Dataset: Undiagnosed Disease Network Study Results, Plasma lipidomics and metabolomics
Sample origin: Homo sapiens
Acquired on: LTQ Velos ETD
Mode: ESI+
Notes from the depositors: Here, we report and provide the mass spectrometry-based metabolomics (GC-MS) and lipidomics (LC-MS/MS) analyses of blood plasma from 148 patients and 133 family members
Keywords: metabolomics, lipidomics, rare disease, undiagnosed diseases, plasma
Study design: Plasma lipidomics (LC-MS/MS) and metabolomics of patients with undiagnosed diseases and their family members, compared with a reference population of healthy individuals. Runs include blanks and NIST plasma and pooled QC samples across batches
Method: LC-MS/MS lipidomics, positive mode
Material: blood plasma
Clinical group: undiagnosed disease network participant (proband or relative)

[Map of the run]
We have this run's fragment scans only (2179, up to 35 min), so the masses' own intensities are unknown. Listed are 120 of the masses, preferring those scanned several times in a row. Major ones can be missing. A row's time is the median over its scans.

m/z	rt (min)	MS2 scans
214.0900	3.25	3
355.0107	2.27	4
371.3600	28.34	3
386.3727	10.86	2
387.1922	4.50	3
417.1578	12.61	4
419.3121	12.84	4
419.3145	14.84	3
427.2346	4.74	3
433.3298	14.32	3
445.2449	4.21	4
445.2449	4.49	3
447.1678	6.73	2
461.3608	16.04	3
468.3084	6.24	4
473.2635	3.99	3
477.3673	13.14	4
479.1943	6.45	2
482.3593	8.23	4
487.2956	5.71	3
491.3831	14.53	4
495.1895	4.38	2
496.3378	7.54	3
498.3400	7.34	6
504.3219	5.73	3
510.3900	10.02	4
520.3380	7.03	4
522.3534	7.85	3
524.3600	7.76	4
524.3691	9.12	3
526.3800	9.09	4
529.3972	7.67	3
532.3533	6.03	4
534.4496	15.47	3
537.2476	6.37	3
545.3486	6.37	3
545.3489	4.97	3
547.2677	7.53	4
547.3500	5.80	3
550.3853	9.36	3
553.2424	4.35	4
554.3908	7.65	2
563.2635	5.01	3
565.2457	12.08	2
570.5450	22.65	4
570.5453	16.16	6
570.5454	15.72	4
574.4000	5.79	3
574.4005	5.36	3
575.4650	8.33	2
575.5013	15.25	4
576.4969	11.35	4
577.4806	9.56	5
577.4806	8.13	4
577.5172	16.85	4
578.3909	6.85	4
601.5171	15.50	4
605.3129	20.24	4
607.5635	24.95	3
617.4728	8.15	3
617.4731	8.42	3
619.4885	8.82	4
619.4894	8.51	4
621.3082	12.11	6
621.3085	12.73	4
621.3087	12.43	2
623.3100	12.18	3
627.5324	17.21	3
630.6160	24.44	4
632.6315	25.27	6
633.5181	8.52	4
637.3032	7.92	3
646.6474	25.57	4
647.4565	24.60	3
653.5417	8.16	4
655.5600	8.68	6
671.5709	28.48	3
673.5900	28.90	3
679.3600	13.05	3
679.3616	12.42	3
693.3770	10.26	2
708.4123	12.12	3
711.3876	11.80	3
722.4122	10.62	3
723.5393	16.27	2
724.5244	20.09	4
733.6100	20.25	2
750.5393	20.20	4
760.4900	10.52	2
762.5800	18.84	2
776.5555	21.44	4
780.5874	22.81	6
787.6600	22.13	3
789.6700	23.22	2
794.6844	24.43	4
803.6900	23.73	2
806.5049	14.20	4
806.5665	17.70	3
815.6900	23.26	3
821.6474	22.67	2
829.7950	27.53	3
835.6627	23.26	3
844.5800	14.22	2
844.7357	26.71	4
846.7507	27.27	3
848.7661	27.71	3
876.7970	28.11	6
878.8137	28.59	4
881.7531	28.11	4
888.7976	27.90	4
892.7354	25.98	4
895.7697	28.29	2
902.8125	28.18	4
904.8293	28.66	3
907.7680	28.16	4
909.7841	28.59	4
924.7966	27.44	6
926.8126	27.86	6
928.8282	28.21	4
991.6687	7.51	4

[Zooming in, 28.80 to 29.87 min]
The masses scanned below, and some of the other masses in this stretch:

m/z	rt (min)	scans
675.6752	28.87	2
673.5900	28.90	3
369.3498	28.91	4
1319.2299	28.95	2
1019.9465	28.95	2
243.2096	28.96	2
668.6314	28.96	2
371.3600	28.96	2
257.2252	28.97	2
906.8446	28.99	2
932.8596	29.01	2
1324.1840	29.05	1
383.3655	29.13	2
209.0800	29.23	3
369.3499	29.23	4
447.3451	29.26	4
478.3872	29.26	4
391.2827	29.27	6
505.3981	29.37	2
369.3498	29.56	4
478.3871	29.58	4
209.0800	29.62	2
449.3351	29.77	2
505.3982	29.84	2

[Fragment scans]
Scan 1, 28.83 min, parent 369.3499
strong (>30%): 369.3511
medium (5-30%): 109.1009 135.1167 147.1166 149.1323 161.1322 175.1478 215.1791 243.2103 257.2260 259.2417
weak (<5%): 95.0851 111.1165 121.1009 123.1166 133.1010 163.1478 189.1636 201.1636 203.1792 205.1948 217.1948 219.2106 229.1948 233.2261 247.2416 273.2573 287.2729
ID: Ion formula C27H45+; adduct and structure open. Estimated probability 1.00. Likely class: Steroids and steroid derivatives.
Peaks:
- 95.0851 = C7H11+
- 109.1009 = C8H13+
- 111.1165 = C8H15+
- 121.1009 = C9H13+
- 123.1166 = C9H15+
- 133.1010 = C10H13+
- 135.1167 = C10H15+
- 147.1166 = C11H15+
- 149.1323 = C11H17+
- 161.1322 = C12H17+
- 163.1478 = C12H19+
- 175.1478 = C13H19+ loss of C14H26
- 189.1636 = C14H21+ loss of C13H24
- 201.1636 = C15H21+ loss of C12H24
- 203.1792 = C15H23+ loss of C12H22
- 205.1948 = C15H25+ loss of C12H20
- 215.1791 = C16H23+ loss of C11H22
- 217.1948 = C16H25+ loss of C11H20
- 219.2106 = C16H27+ loss of C11H18
- 229.1948 = C17H25+ loss of C10H20
- 233.2261 = C17H29+ loss of C10H16
- 243.2103 = C18H27+ loss of C9H18
- 247.2416 = C18H31+ loss of C9H14
- 257.2260 = C19H29+ loss of C8H16
- 259.2417 = C19H31+ loss of C8H14
- 273.2573 = C20H33+ loss of C7H12
- 287.2729 = C21H35+ loss of C6H10
- 369.3511 = C27H45+ (precursor)

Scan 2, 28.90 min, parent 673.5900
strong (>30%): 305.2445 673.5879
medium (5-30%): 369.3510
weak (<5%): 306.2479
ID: Ion C45H78NaO2+, likely [M+Na]+ of C45H78O2; structure open. Estimated probability 0.95. Likely class: Steroids and steroid derivatives.
Peaks:
- 305.2445 = C18H34NaO2+
- 369.3510 = C27H45+
- 673.5879 = C45H78NaO2+ (precursor)

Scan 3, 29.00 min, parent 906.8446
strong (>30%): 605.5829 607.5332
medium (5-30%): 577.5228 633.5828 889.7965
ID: Ion C57H112NO6+, likely [M+NH4]+ of C57H108O6; structure open. Estimated probability 0.97. Likely class: Glycerolipids.
Peaks:
- 605.5829 = C40H77O3+

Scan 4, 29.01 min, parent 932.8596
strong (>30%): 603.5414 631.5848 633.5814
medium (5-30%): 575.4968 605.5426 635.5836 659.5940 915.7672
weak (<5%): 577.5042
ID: Ion formula C59H114NO6+; adduct and structure open. Estimated probability 0.98. Likely class: Glycerolipids.
Peaks:
- 631.5848 = C38H79O6+
- 633.5814 = C41H77O4+
- 659.5940 = C43H79O4+

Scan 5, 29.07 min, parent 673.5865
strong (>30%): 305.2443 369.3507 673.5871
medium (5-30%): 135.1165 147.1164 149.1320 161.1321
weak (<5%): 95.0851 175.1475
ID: Ion C45H78NaO2+, likely [M+Na]+ of C45H78O2; structure open. Estimated probability 0.97. Likely class: Steroids and steroid derivatives.
Peaks:
- 95.0851 = C7H11+
- 135.1165 = C10H15+
- 147.1164 = C11H15+
- 149.1320 = C11H17+
- 161.1321 = C12H17+
- 175.1475 = C13H19+
- 305.2443 = C18H34NaO2+
- 369.3507 = C27H45+
- 673.5871 = C45H78NaO2+ (precursor)

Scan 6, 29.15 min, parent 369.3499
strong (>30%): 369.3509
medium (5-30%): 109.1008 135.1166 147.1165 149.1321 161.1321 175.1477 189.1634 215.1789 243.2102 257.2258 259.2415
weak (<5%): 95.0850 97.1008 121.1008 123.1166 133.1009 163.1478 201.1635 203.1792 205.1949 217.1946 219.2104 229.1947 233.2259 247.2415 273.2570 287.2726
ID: Ion formula C27H45+; adduct and structure open. Estimated probability 1.00. Likely class: Steroids and steroid derivatives.
Peaks:
- 95.0850 = C7H11+
- 97.1008 = C7H13+
- 109.1008 = C8H13+
- 121.1008 = C9H13+
- 123.1166 = C9H15+
- 133.1009 = C10H13+
- 135.1166 = C10H15+
- 147.1165 = C11H15+
- 149.1321 = C11H17+
- 161.1321 = C12H17+
- 163.1478 = C12H19+
- 175.1477 = C13H19+ loss of C14H26
- 189.1634 = C14H21+ loss of C13H24
- 201.1635 = C15H21+ loss of C12H24
- 203.1792 = C15H23+ loss of C12H22
- 205.1949 = C15H25+ loss of C12H20
- 215.1789 = C16H23+ loss of C11H22
- 217.1946 = C16H25+ loss of C11H20
- 219.2104 = C16H27+ loss of C11H18
- 229.1947 = C17H25+ loss of C10H20
- 233.2259 = C17H29+ loss of C10H16
- 243.2102 = C18H27+ loss of C9H18
- 247.2415 = C18H31+ loss of C9H14
- 257.2258 = C19H29+ loss of C8H16
- 259.2415 = C19H31+ loss of C8H14
- 273.2570 = C20H33+ loss of C7H12
- 287.2726 = C21H35+ loss of C6H10
- 369.3509 = C27H45+ (precursor)

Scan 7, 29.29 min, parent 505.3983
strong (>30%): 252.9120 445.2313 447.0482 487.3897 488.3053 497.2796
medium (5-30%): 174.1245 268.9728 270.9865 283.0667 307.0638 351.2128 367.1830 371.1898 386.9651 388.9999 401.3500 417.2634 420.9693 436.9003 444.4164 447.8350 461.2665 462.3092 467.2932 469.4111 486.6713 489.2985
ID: Ion formula probably C30H53N2O4+.

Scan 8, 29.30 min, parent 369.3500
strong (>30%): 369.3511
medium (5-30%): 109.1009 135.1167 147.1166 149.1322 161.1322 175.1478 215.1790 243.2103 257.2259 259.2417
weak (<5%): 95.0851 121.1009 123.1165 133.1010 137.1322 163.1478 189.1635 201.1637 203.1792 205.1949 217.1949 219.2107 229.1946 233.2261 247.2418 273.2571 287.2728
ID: Ion formula C27H45+; adduct and structure open. Estimated probability 1.00. Likely class: Steroids and steroid derivatives.
Peaks:
- 95.0851 = C7H11+
- 109.1009 = C8H13+
- 121.1009 = C9H13+
- 123.1165 = C9H15+
- 133.1010 = C10H13+
- 135.1167 = C10H15+
- 137.1322 = C10H17+
- 147.1166 = C11H15+
- 149.1322 = C11H17+
- 161.1322 = C12H17+
- 163.1478 = C12H19+
- 175.1478 = C13H19+ loss of C14H26
- 189.1635 = C14H21+ loss of C13H24
- 201.1637 = C15H21+ loss of C12H24
- 203.1792 = C15H23+ loss of C12H22
- 205.1949 = C15H25+ loss of C12H20
- 215.1790 = C16H23+ loss of C11H22
- 217.1949 = C16H25+ loss of C11H20
- 219.2107 = C16H27+ loss of C11H18
- 229.1946 = C17H25+ loss of C10H20
- 233.2261 = C17H29+ loss of C10H16
- 243.2103 = C18H27+ loss of C9H18
- 247.2418 = C18H31+ loss of C9H14
- 257.2259 = C19H29+ loss of C8H16
- 259.2417 = C19H31+ loss of C8H14
- 273.2571 = C20H33+ loss of C7H12
- 287.2728 = C21H35+ loss of C6H10
- 369.3511 = C27H45+ (precursor)

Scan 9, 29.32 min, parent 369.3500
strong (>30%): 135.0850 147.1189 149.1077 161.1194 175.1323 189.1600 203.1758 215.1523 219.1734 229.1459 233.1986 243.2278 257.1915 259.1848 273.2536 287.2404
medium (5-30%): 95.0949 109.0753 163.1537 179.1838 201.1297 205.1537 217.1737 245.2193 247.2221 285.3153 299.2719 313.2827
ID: Ion formula probably C27H45+. A better scan would help confirm this. Some main peaks are unassigned, so the spectrum may be mixed.

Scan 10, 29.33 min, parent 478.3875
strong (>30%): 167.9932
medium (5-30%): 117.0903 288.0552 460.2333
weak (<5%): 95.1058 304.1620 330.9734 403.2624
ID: Ion formula probably C29H52NO4+. A better scan would help confirm this. Some main peaks are unassigned, so the spectrum may be mixed.

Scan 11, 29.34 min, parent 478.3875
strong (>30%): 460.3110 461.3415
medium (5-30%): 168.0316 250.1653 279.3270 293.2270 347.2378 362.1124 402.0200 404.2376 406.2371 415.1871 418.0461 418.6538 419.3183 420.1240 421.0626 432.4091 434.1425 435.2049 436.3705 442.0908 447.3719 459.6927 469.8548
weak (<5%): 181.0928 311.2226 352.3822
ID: Ion formula C29H52NO4+; adduct and structure open. A better scan would help confirm this. Some main peaks are unassigned, so the spectrum may be mixed.

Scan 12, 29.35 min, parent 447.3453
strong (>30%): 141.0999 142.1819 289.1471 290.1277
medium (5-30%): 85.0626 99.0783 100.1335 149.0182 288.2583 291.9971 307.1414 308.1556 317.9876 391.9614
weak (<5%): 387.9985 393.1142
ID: Ion formula probably C28H47O4+. A better scan would help confirm this. Some main peaks are unassigned, so the spectrum may be mixed.

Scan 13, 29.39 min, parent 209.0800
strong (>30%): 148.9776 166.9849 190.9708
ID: Ion formula probably C11H13O4+. A better scan would help confirm this. Some main peaks are unassigned, so the spectrum may be mixed.

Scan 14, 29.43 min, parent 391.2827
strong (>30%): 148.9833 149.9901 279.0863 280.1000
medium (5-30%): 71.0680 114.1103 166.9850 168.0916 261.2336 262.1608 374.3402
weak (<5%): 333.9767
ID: Ion formula probably C24H39O4+. A better scan would help confirm this. Some main peaks are unassigned, so the spectrum may be mixed.

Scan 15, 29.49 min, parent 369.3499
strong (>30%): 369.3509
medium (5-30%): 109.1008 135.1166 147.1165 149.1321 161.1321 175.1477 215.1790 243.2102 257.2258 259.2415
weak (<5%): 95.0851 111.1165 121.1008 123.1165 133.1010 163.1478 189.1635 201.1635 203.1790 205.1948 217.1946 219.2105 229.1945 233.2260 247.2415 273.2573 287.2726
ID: Ion formula C27H45+; adduct and structure open. Estimated probability 1.00. Likely class: Steroids and steroid derivatives.
Peaks:
- 95.0851 = C7H11+
- 109.1008 = C8H13+
- 111.1165 = C8H15+
- 121.1008 = C9H13+
- 123.1165 = C9H15+
- 133.1010 = C10H13+
- 135.1166 = C10H15+
- 147.1165 = C11H15+
- 149.1321 = C11H17+
- 161.1321 = C12H17+
- 163.1478 = C12H19+
- 175.1477 = C13H19+ loss of C14H26
- 189.1635 = C14H21+ loss of C13H24
- 201.1635 = C15H21+ loss of C12H24
- 203.1790 = C15H23+ loss of C12H22
- 205.1948 = C15H25+ loss of C12H20
- 215.1790 = C16H23+ loss of C11H22
- 217.1946 = C16H25+ loss of C11H20
- 219.2105 = C16H27+ loss of C11H18
- 229.1945 = C17H25+ loss of C10H20
- 233.2260 = C17H29+ loss of C10H16
- 243.2102 = C18H27+ loss of C9H18
- 247.2415 = C18H31+ loss of C9H14
- 257.2258 = C19H29+ loss of C8H16
- 259.2415 = C19H31+ loss of C8H14
- 273.2573 = C20H33+ loss of C7H12
- 287.2726 = C21H35+ loss of C6H10
- 369.3509 = C27H45+ (precursor)

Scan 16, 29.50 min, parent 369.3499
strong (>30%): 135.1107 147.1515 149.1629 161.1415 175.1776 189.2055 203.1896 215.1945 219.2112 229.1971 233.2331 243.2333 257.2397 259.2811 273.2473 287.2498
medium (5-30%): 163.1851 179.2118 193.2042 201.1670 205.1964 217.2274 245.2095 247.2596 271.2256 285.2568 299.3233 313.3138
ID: Ion formula probably C27H45+. A better scan would help confirm this. Some main peaks are unassigned, so the spectrum may be mixed.

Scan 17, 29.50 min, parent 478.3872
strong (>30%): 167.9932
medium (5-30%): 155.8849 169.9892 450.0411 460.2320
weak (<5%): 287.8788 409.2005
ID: Ion formula probably C29H52NO4+. A better scan would help confirm this. Some main peaks are unassigned, so the spectrum may be mixed.

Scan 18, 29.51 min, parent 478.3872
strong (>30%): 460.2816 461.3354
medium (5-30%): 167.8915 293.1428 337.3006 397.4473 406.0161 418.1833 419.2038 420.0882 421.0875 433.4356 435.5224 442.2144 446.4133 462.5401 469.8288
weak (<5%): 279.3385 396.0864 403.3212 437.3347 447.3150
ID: Ion formula probably C29H52NO4+. Some main peaks are unassigned, so the spectrum may be mixed.

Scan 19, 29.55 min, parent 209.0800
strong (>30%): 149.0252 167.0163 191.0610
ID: Ion formula probably C11H13O4+. Some main peaks are unassigned, so the spectrum may be mixed.

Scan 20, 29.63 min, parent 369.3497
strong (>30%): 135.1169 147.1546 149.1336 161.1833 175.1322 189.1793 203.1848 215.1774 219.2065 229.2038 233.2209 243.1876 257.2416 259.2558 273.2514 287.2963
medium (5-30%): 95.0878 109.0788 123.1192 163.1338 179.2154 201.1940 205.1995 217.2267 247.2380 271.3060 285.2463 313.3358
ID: Ion formula probably C27H45+. A better scan would help confirm this. Some main peaks are unassigned, so the spectrum may be mixed.

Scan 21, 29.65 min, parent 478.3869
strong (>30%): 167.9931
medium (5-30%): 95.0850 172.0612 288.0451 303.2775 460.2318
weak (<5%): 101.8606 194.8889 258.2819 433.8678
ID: Ion formula probably C29H52NO4+. A better scan would help confirm this. Some main peaks are unassigned, so the spectrum may be mixed.

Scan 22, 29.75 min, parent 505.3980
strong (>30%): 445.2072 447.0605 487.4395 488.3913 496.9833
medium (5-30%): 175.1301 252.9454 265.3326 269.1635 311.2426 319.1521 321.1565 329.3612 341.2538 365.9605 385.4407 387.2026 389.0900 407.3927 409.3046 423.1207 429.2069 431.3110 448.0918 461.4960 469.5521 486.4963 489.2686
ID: Ion formula probably C30H53N2O4+. A better scan would help confirm this. Some main peaks are unassigned, so the spectrum may be mixed.

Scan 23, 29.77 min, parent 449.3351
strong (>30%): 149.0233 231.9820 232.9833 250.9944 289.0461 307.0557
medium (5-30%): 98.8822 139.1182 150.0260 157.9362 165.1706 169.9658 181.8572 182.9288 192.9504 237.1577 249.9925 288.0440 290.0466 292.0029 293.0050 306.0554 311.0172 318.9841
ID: Ion formula probably C26H45N2O4+. A better scan would help confirm this. Some main peaks are unassigned, so the spectrum may be mixed.

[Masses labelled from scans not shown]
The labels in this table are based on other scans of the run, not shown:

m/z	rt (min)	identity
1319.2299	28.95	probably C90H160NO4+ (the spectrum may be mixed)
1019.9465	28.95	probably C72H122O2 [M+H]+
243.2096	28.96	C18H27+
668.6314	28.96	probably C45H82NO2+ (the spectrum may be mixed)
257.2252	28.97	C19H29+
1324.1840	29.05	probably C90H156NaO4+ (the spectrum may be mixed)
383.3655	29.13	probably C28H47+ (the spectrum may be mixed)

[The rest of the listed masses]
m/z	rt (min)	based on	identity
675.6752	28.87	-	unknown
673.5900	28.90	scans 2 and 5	probably C45H78O2 [M+Na]+
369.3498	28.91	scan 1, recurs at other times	C27H45+ (perhaps background, or a peak's tail)
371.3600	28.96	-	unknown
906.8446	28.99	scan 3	probably C57H108O6 [M+NH4]+
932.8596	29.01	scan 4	C59H114NO6+
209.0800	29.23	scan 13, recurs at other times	tentatively C11H13O4+ (the spectrum may be mixed) (perhaps background, or a peak's tail)
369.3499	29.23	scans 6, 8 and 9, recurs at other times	C27H45+ (perhaps background, or a peak's tail)
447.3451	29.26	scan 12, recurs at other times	tentatively C28H47O4+ (the spectrum may be mixed) (perhaps background, or a peak's tail)
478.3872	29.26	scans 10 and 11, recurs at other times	tentatively C29H52NO4+ (the spectrum may be mixed) (perhaps background, or a peak's tail)
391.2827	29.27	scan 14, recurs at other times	tentatively C24H39O4+ (the spectrum may be mixed) (perhaps background, or a peak's tail)
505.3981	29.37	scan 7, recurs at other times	tentatively C30H53N2O4+ (perhaps background, or a peak's tail)
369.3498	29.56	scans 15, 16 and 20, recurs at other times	C27H45+ (perhaps background, or a peak's tail)
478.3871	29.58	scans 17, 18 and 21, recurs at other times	tentatively C29H52NO4+ (the spectrum may be mixed) (perhaps background, or a peak's tail)
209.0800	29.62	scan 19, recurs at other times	tentatively C11H13O4+ (the spectrum may be mixed) (perhaps background, or a peak's tail)
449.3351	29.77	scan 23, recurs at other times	tentatively C26H45N2O4+ (the spectrum may be mixed) (perhaps background, or a peak's tail)
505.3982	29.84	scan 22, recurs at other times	tentatively C30H53N2O4+ (the spectrum may be mixed) (perhaps background, or a peak's tail)